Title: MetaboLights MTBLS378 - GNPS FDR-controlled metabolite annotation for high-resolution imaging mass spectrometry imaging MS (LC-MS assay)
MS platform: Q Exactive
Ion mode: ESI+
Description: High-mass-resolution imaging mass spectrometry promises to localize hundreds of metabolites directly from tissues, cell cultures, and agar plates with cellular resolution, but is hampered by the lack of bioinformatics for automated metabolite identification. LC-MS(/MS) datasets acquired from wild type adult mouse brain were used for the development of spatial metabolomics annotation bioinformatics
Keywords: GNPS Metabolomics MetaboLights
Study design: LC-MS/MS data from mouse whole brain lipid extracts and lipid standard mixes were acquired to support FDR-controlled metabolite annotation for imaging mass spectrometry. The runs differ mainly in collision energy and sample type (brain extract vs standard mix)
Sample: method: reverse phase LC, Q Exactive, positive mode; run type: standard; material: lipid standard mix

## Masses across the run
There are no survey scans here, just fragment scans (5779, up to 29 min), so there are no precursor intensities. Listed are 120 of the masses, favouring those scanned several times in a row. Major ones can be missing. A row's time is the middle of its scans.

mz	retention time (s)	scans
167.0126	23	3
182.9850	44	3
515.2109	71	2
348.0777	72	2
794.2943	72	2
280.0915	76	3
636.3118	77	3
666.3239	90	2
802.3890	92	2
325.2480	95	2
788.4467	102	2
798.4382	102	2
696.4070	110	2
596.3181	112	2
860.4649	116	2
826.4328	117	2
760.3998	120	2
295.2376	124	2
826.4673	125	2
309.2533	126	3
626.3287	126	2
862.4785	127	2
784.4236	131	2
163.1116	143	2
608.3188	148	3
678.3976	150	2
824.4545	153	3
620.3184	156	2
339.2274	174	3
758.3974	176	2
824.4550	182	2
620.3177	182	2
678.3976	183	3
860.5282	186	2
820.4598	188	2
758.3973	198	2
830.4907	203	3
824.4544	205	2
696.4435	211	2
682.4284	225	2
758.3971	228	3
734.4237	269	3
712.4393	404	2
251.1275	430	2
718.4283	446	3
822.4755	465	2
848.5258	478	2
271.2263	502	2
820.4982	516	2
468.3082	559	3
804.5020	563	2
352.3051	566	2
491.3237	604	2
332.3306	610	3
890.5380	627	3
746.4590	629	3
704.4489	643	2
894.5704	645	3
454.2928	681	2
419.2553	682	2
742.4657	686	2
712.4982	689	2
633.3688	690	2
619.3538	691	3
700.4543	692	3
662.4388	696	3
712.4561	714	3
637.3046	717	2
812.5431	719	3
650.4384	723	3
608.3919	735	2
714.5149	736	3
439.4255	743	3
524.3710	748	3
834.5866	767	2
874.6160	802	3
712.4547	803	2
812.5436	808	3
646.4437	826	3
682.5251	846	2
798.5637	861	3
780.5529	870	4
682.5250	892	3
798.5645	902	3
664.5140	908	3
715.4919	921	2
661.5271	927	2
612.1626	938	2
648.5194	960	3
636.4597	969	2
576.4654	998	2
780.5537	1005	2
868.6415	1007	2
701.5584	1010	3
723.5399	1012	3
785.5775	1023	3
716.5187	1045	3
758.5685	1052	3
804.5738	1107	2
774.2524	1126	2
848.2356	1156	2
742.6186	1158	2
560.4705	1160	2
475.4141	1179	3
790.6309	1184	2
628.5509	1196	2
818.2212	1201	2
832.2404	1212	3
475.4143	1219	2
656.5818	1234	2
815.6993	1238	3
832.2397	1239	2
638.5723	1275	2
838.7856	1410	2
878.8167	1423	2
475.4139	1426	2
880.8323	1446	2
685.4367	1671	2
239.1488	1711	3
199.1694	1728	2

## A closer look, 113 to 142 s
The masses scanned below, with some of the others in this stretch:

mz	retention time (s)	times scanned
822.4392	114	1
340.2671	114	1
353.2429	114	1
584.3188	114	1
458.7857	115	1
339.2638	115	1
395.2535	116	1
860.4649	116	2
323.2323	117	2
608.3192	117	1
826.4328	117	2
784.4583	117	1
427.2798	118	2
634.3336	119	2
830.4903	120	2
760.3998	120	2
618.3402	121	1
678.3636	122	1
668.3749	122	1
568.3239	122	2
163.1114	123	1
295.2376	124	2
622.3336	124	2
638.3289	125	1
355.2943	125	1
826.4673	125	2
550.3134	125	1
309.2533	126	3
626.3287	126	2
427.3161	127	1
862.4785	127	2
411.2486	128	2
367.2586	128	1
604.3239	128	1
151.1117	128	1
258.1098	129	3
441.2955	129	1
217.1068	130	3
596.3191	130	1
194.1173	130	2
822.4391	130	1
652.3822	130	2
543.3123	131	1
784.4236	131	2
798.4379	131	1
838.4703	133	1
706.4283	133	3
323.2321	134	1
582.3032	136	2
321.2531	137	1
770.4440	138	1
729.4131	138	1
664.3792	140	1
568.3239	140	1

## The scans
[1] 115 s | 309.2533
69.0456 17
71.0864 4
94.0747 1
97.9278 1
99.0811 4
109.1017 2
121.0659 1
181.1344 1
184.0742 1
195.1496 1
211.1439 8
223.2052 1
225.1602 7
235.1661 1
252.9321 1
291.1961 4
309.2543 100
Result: C18H33N2O2+; most likely C18H32N2O2 as [M+H]+. No structure assigned. Confidence 0.85.
Ranked candidates for C18H32N2O2 [M+H]+:
- 15-imidazol-1-ylpentadecanoic acid, O=C(O)CCCCCCCCCCCCCCn1ccnc1: 7%
- tetradecyl imidazole-1-carboxylate, CCCCCCCCCCCCCCOC(=O)n1ccnc1: 5%
- CCCCCCCOC(=O)CCCCCCCn1ccnc1 (in silico): 3%
- none of these: 85%
Peak assignments:
- 309.2543 = precursor
- 225.1602 = C12H21N2O2+ loss of C6H12
- 195.1496 = C11H19N2O+
- 181.1344 = C10H17N2O+
- 121.0659 = C8H9O+
- 109.1017 = C8H13+
- 99.0811 = C6H11O+
- 71.0864 = C5H11+
- 69.0456 = C3H5N2+

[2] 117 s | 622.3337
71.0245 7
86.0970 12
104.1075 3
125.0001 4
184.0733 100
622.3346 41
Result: Fragments with one fitting formula: 86.0970 C5H12N+, 71.0245 C2H3N2O+. No confident formula. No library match.

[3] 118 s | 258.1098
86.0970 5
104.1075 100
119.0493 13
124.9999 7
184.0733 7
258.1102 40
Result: [M+H]+ of Glycero-3-phosphocholine (C8H20NO6P); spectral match. C[N+](C)(C)CCOP(=O)([O-])OCC(O)CO Stereochemistry is not determined. Class: Glycerophospholipids.
Peak assignments:
- 258.1102 = precursor
- 104.1075 = C5H14NO+
- 86.0970 = C5H12N+

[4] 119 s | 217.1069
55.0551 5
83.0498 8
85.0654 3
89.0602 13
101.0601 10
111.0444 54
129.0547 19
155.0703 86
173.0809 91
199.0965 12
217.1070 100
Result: The ion is C10H17O5+. Confidence 0.99.
Peak assignments:
- 217.1070 = precursor
- 199.0965 = C10H15O4+ loss of H2O
- 173.0809 = C8H13O4+ loss of C2H4O
- 155.0703 = C8H11O3+ loss of C2H6O2
- 129.0547 = C6H9O3+ loss of C4H8O2
- 111.0444 = C6H7O2+
- 101.0601 = C5H9O2+
- 89.0602 = C4H9O2+
- 83.0498 = C5H7O+
- 55.0551 = C4H7+

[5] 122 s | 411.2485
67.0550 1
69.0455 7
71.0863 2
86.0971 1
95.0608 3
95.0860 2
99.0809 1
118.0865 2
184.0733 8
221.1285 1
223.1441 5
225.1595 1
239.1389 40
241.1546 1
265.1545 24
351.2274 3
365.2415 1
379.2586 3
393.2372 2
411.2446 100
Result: Fragments with one fitting formula: 95.0860 C7H11+, 95.0608 C5H7N2+, 69.0455 C3H5N2+. No confident formula. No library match.

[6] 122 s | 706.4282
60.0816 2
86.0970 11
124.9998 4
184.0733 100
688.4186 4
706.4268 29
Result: Tentative composition C35H65NO11P+.
Peak assignments:
- 706.4268 = precursor
- 86.0970 = C5H12N+

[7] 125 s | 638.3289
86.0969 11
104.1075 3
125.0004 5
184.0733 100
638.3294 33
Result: Fragments with one fitting formula: 86.0969 C5H12N+. Ranked ion formulas (unconfirmed): C29H53NO12P+ 0.53; C34H49NNaO9+ 0.11. Top candidate: [M+H]+ of C29H52NO12P. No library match.

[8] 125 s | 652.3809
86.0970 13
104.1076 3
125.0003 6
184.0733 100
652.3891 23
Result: Tentative composition C31H59NO11P+.
Peak assignments:
- 652.3891 = precursor
- 86.0970 = C5H12N+

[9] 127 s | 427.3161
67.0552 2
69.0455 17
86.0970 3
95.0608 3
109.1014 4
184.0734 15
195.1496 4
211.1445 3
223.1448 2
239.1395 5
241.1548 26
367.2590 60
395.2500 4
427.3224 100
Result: Fragments with one fitting formula: 109.1014 C8H13+, 95.0608 C5H7N2+, 69.0455 C3H5N2+. No confident formula. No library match.

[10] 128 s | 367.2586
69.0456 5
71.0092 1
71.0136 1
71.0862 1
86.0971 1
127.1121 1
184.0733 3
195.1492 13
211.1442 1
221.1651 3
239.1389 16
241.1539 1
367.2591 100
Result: Fragments with one fitting formula: 86.0971 C5H12N+, 71.0862 C5H11+, 71.0136 C3H3O2+, 69.0456 C3H5N2+. No confident formula. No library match.

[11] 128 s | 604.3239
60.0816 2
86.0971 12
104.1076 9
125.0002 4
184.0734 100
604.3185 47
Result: Tentative composition C29H51NO10P+. Confidence 0.73.
Peak assignments:
- 104.1076 = C5H14NO+
- 86.0971 = C5H12N+

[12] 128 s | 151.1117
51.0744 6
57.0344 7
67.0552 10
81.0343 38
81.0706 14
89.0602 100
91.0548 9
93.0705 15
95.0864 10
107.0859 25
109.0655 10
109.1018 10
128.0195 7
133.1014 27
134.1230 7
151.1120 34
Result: The ion is C10H15O+. Confidence 1.00.
Peak assignments:
- 151.1120 = precursor
- 133.1014 = C10H13+ loss of H2O
- 109.1018 = C8H13+ loss of C2H2O
- 109.0655 = C7H9O+ loss of C3H6
- 107.0859 = C8H11+ loss of C2H4O
- 95.0864 = C7H11+ loss of C3H4O
- 93.0705 = C7H9+ loss of C3H6O
- 91.0548 = C7H7+ loss of C3H8O
- 81.0706 = C6H9+ loss of C4H6O
- 81.0343 = C5H5O+ loss of C5H10
- 67.0552 = C5H7+ loss of C5H8O
- 57.0344 = C3H5O+ loss of C7H10

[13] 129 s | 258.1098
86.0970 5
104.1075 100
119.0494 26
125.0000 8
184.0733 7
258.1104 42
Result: Putatively Glycero-3-phosphocholine (C8H20NO6P, [M+H]+): C[N+](C)(C)CCOP(=O)([O-])OCC(O)CO A positional isomer or stereoisomer could give the same spectrum.
Peak assignments:
- 258.1104 = precursor
- 104.1075 = C5H14NO+
- 86.0970 = C5H12N+

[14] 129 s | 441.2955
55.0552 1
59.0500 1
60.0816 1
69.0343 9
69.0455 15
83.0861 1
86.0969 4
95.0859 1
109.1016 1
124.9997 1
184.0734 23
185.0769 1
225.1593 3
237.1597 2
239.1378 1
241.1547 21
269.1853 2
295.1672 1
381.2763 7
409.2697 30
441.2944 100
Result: Mass differences fit C2H4O2 to 381.2763. Fragments with one fitting formula: 86.0969 C5H12N+, 69.0455 C3H5N2+, 69.0343 C4H5O+. No confident formula. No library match.

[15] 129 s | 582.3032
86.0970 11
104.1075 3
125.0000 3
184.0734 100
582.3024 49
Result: Fragments with one fitting formula: 86.0970 C5H12N+. Ranked ion formulas (unconfirmed): C31H45NNaO8+ 0.52. Top candidate: [M+Na]+ of C31H45NO8. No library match.

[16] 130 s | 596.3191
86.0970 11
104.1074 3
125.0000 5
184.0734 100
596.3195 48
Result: Fragments with one fitting formula: 86.0970 C5H12N+. Ranked ion formulas (unconfirmed): C32H47NNaO8+ 0.51. Top candidate: [M+Na]+ of C32H47NO8. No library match.

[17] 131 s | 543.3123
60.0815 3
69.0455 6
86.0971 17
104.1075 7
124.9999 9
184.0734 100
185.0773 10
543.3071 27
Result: Fragments with one fitting formula: 104.1075 C5H14NO+, 86.0971 C5H12N+, 69.0455 C3H5N2+. No confident formula. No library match.

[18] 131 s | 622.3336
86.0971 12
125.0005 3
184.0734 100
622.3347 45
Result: Tentative composition C29H53NO11P+. This ion alone may not settle the call. Confidence 0.59.
Peak assignments:
- 622.3347 = precursor
- 86.0971 = C5H12N+

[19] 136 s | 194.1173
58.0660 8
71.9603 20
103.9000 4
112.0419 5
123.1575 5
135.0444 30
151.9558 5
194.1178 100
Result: C11H16NO2+; most likely C11H15NO2 as [M+H]+. No structure assigned.

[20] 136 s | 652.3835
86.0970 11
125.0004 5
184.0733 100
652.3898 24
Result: Tentative composition C31H59NO11P+.
Peak assignments:
- 652.3898 = precursor
- 86.0970 = C5H12N+

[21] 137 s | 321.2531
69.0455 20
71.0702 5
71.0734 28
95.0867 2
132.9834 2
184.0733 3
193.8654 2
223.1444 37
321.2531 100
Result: Tentative composition C19H33N2O2+. Confidence 0.64.
Ranked candidates for C19H32N2O2 [M+H]+:
- O=C(O)CCCCCCCC=CCCCCCCn1ccnc1 (in silico): 13%
- none of these: 87%
Peak assignments:
- 321.2531 = precursor
- 223.1444 = C12H19N2O2+ loss of C7H14
- 95.0867 = C7H11+
- 69.0455 = C3H5N2+

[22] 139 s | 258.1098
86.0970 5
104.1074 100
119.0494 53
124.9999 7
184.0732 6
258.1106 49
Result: Tentative: Glycero-3-phosphocholine (C8H20NO6P, [M+H]+), C[N+](C)(C)CCOP(=O)([O-])OCC(O)CO, or a close isomer. Compound class: Lipids and lipid-like molecules / Glycerophospholipids.
Peak assignments:
- 258.1106 = precursor
- 104.1074 = C5H14NO+
- 86.0970 = C5H12N+

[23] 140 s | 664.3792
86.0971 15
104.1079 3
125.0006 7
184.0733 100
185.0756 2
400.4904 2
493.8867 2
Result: Likely the lipid PC 24:3;O3 (C32H58NO11P, [M+H]+). Confidence 0.73.
Peak assignments:
- 86.0971 = C5H12N+

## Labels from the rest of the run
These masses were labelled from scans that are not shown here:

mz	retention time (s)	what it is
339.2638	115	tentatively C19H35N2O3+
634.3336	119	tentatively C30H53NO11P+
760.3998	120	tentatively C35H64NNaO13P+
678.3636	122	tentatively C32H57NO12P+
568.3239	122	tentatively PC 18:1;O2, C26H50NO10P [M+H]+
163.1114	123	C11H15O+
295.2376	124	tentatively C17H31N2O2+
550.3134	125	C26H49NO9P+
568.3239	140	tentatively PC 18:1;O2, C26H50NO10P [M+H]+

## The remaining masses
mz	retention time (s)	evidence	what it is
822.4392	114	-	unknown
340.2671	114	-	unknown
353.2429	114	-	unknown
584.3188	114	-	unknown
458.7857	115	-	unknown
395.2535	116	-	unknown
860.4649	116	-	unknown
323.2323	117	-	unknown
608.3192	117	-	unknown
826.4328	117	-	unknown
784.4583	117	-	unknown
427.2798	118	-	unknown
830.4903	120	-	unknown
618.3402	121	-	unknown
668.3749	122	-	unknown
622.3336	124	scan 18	tentatively C29H53NO11P+
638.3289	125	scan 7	unknown
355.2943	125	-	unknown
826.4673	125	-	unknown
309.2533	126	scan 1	probably C18H32N2O2 [M+H]+
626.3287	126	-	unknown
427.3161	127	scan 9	unknown
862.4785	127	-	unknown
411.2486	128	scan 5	unknown
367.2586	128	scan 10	unknown
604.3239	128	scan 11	tentatively C29H51NO10P+
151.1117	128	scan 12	C10H15O+
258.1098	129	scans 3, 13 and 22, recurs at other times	putatively Glycero-3-phosphocholine, C8H20NO6P [M+H]+ (perhaps background, or a peak's tail)
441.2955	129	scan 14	unknown
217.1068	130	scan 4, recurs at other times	C10H17O5+ (perhaps background, or a peak's tail)
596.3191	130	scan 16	unknown
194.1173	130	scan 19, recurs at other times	probably C11H15NO2 [M+H]+ (perhaps background, or a peak's tail)
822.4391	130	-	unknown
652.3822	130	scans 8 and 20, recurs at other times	tentatively C31H59NO11P+ (perhaps background, or a peak's tail)
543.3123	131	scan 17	unknown
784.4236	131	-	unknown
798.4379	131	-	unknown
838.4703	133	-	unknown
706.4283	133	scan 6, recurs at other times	tentatively C35H65NO11P+ (perhaps background, or a peak's tail)
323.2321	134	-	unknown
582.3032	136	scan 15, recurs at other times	unknown (perhaps background, or a peak's tail)
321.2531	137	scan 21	tentatively C19H33N2O2+
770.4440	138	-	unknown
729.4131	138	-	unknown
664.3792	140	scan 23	likely PC 24:3;O3, C32H58NO11P [M+H]+